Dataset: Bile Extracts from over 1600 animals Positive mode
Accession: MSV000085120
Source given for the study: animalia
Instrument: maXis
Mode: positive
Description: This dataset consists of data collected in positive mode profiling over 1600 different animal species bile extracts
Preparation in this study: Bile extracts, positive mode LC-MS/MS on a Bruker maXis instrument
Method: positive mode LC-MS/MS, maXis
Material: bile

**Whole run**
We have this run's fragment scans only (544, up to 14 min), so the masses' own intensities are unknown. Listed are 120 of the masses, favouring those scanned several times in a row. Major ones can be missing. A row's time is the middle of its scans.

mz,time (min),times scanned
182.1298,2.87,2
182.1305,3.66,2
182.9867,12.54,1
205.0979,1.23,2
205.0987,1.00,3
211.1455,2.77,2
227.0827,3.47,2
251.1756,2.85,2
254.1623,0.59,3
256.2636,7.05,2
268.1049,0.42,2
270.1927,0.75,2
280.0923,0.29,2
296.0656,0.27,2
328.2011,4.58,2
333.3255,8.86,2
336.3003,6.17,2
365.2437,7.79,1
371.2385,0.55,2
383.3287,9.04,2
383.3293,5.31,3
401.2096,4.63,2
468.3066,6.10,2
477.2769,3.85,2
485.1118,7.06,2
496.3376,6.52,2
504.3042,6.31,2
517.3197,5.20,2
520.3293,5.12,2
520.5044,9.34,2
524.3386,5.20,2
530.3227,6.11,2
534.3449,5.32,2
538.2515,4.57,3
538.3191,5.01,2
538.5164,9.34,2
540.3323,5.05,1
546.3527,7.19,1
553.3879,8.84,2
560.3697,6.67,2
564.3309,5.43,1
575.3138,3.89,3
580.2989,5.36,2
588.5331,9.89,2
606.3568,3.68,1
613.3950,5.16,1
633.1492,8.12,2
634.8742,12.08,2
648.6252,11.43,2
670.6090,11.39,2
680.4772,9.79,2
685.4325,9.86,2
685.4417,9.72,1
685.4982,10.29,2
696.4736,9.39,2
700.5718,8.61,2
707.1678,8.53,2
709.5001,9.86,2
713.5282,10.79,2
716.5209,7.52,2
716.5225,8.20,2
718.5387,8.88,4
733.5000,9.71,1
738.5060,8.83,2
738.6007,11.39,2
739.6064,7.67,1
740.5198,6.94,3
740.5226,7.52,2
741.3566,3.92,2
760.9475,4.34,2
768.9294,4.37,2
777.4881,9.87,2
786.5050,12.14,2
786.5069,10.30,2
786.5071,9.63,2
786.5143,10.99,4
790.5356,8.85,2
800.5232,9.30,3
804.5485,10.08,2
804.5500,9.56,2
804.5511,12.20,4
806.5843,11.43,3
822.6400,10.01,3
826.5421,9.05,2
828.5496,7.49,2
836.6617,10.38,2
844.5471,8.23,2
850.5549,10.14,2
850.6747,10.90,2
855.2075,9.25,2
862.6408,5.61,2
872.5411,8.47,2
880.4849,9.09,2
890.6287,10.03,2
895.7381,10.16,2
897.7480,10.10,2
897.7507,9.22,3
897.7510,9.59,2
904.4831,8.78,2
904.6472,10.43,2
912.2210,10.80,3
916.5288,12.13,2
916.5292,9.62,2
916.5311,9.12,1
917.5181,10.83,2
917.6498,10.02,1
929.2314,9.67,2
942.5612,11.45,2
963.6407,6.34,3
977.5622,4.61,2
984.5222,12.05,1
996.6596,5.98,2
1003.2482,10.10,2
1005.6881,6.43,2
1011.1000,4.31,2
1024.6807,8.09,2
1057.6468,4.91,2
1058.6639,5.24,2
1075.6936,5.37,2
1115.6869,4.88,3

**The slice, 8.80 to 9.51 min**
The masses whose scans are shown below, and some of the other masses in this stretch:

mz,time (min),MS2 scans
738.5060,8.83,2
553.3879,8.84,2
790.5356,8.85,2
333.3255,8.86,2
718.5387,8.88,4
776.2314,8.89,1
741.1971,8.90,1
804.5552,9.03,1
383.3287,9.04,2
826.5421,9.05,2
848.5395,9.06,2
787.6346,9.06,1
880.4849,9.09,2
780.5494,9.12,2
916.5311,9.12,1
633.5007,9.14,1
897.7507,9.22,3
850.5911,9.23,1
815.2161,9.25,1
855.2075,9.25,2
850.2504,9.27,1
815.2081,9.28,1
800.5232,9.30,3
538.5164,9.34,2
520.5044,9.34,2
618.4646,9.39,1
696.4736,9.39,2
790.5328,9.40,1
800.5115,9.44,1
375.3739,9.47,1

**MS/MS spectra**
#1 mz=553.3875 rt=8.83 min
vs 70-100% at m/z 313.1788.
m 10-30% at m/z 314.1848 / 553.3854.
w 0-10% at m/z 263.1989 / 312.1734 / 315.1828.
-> C30H58NaO5S+; most likely C30H58O5S as [M+Na]+. No structure assigned. Confidence 0.70.
Chance of each structure for C30H58O5S [M+Na]+:
- Didodecyl 3,3'-sulphinylbispropionate, CCCCCCCCCCCCOC(=O)CC[S+]([O-])CCC(=O)OCCCCCCCCCCCC, p=0.37
- none of these, p=0.63

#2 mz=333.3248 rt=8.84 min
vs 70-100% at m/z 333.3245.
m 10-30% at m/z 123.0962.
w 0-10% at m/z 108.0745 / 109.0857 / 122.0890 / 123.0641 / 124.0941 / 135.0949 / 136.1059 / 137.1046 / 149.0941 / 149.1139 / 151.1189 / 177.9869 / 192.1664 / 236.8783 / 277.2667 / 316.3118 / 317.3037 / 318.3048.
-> Ion formula probably C22H41N2+.

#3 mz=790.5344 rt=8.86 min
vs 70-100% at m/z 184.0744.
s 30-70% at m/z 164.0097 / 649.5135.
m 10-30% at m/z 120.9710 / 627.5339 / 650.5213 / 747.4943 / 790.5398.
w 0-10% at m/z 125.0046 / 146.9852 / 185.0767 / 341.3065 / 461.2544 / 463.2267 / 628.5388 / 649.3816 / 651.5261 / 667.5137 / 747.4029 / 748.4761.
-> Neutral losses: C2H8NO4P to 649.5135. Assigned ions: 747.4943 C43H72O8P+, 463.2267 C25H36O6P+, 341.3065 C21H41O3+, 164.0097 C4H7NO4P+, 146.9852 C4H4O4P+. Ion formula probably C45H77NO8P+. Confidence 0.71. Class: Glycerophospholipids.

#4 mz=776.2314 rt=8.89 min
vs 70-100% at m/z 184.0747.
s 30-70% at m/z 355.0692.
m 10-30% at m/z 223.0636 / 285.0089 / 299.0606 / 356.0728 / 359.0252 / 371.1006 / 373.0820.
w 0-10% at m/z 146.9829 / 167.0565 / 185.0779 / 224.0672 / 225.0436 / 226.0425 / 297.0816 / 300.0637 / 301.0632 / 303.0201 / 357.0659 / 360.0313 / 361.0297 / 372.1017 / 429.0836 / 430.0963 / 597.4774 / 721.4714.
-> Likely siloxane background ion. Confidence 0.95.

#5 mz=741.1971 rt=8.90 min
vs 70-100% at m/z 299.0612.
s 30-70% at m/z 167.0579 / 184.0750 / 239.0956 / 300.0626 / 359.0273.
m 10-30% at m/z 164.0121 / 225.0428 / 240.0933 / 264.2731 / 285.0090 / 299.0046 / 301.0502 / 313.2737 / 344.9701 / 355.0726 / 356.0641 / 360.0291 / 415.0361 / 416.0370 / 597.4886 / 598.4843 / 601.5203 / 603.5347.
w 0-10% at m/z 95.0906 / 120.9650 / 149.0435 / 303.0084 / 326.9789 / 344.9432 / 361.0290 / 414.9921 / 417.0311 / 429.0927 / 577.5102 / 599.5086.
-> Likely siloxane background ion. Confidence 0.95.

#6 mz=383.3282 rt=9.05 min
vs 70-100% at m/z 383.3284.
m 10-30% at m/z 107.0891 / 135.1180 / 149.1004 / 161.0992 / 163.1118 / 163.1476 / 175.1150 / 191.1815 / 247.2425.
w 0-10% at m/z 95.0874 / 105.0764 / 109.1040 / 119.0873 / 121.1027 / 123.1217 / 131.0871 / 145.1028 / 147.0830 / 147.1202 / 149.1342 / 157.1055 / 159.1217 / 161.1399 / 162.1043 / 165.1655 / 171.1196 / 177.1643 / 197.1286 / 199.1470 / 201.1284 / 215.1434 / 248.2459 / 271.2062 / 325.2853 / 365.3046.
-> Fragments: 247.2425 C18H31+, 163.1118 C11H15O+, 135.1180 C10H15+. Tentatively CC(C)CCCC(C)C1CCC2C3=CC=C4CC(=O)CCC4(C)C3CCC21C (C27H42O, [M+H]+).

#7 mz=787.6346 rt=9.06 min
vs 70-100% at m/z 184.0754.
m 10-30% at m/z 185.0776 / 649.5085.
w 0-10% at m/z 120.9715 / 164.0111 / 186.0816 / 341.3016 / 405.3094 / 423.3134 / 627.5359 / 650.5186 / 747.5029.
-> Fragment formulas: 650.5186 C35H73NO7P+, 164.0111 C4H7NO4P+. Ion formula probably C44H88N2O7P+. Confidence 0.58.

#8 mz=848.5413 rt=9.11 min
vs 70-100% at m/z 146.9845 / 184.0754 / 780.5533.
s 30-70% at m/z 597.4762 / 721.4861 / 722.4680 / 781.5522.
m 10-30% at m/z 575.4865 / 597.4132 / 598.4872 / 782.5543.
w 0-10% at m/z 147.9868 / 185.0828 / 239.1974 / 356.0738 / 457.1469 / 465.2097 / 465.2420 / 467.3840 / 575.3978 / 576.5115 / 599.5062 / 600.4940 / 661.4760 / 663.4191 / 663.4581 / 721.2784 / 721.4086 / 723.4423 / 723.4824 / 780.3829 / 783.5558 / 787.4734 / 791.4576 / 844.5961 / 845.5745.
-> Ion formula probably C45H80NNaO10P+. Another ion of the same compound would help confirm this. Confidence 0.79.

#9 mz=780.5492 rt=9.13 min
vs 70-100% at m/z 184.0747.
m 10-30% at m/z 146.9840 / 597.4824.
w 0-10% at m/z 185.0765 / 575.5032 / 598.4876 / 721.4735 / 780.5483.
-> Ion formula probably C42H80NNaO8P+. Confidence 0.62. Class: Glycerophospholipids.

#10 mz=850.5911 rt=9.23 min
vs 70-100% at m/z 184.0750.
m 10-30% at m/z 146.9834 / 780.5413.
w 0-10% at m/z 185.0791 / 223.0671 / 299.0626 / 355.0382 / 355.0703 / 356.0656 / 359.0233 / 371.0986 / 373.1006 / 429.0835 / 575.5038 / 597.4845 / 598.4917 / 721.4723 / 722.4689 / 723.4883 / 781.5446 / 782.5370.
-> Peaks explained: 780.5413 C47H75NO6P+, 146.9834 C4H4O4P+. C48H85NO9P+; most likely C48H84NO9P as [M+H]+. No structure assigned. Confidence 0.78. Class: Glycerophospholipids.

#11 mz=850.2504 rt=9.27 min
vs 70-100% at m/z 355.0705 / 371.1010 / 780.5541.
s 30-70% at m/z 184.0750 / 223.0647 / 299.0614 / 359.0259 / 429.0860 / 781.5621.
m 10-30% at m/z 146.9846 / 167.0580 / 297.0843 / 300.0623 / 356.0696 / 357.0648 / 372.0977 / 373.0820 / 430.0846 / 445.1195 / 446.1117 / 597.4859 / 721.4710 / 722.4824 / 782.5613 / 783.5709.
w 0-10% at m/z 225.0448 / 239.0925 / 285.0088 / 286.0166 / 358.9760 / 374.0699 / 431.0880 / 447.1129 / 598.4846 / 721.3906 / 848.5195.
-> Likely siloxane background ion. A better scan would help confirm this. Confidence 0.93.

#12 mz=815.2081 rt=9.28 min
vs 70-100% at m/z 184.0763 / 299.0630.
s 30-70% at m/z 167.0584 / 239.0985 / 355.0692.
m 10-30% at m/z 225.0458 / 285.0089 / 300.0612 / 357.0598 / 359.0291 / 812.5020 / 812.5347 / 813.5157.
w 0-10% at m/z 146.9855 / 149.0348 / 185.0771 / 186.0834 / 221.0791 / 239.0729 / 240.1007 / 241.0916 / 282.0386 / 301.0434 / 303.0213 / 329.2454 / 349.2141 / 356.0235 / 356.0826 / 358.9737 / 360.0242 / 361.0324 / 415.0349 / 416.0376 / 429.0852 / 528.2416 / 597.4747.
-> Likely siloxane background ion. A better scan would help confirm this. Confidence 0.91.

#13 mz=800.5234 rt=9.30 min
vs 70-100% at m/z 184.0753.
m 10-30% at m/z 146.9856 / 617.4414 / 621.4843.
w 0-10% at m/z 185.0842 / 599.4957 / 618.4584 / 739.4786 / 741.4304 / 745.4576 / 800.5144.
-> A weak lead: PC 38:8;O, C46H76NO9P, [M+H-H2O]+. Confidence 0.59.

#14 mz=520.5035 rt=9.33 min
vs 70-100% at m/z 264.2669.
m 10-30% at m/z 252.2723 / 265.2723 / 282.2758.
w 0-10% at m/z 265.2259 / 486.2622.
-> C34H66NO2+; most likely C34H67NO3 as [M+H-H2O]+. No structure assigned. Confidence 0.83. Class: Sphingolipids. A better scan would help confirm this.

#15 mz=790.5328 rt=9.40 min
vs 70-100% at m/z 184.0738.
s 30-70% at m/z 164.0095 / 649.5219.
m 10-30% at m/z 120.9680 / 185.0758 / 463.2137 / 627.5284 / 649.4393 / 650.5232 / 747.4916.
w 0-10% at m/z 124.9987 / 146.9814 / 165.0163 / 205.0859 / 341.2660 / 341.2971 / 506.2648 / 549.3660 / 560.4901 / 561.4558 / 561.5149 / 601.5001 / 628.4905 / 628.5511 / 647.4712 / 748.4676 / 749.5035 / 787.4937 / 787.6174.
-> Neutral losses: C2H8NO4P to 649.5219. Fragment formulas: 184.0738 C5H15NO4P+, 164.0095 C4H7NO4P+. Ion formula probably C45H77NO8P+.

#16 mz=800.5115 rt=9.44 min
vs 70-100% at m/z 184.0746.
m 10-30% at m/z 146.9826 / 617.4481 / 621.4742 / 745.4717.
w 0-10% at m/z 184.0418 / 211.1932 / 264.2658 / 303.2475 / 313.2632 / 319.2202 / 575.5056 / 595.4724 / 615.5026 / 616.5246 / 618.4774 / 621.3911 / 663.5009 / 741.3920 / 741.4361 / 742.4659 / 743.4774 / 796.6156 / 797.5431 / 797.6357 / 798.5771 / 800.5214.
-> C46H75NO8P+; most likely C46H74NO8P as [M+H]+. No structure assigned. Confidence 0.82. Class: Glycerophospholipids. A better scan would help confirm this.

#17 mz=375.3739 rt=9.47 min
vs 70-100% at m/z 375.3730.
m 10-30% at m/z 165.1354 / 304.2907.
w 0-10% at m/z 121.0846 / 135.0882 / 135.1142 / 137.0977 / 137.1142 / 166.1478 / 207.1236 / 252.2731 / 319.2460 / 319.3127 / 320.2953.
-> Neutral losses: C4H8 to 319.3127. By mass alone: 121.0846 C5H13O3+.

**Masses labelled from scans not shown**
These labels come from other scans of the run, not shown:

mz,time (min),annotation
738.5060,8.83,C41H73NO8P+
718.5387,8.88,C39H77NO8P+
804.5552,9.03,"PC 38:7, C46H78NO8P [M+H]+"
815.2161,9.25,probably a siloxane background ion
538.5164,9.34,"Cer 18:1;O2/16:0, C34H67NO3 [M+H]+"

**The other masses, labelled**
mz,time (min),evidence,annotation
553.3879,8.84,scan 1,probably C30H58O5S [M+Na]+
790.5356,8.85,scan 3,tentatively C45H77NO8P+
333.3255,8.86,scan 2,tentatively C22H41N2+
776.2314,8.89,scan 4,probably a siloxane background ion
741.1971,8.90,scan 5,probably a siloxane background ion
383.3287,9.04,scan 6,"tentatively CC(C)CCCC(C)C1CCC2C3=CC=C4CC(=O)CCC4(C)C3CCC21C, C27H42O [M+H]+"
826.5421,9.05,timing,probably [M+Na]+ of the molecule that gives 804.5552 (PC 38:7)
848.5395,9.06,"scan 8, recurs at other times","tentatively C45H80NNaO10P+ (perhaps background, or a peak's tail)"
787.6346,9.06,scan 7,tentatively C44H88N2O7P+
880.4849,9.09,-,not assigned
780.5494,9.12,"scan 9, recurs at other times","tentatively C42H80NNaO8P+ (perhaps background, or a peak's tail)"
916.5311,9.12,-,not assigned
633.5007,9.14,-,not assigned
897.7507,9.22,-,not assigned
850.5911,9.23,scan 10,probably C48H84NO9P [M+H]+
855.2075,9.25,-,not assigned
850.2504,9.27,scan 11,probably a siloxane background ion
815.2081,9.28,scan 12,probably a siloxane background ion
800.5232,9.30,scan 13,"tentatively PC 38:8;O, C46H76NO9P [M+H-H2O]+"
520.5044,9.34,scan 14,probably C34H67NO3 [M+H-H2O]+
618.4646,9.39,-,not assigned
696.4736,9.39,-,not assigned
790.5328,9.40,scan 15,tentatively C45H77NO8P+
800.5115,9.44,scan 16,probably C46H74NO8P [M+H]+
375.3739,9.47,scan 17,not assigned

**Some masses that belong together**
- At 9.03 min, 2 masses probably come from one molecule, PC 38:7 (C46H78NO8P): 804.5552 [M+H]+ and 826.5421 [M+Na]+.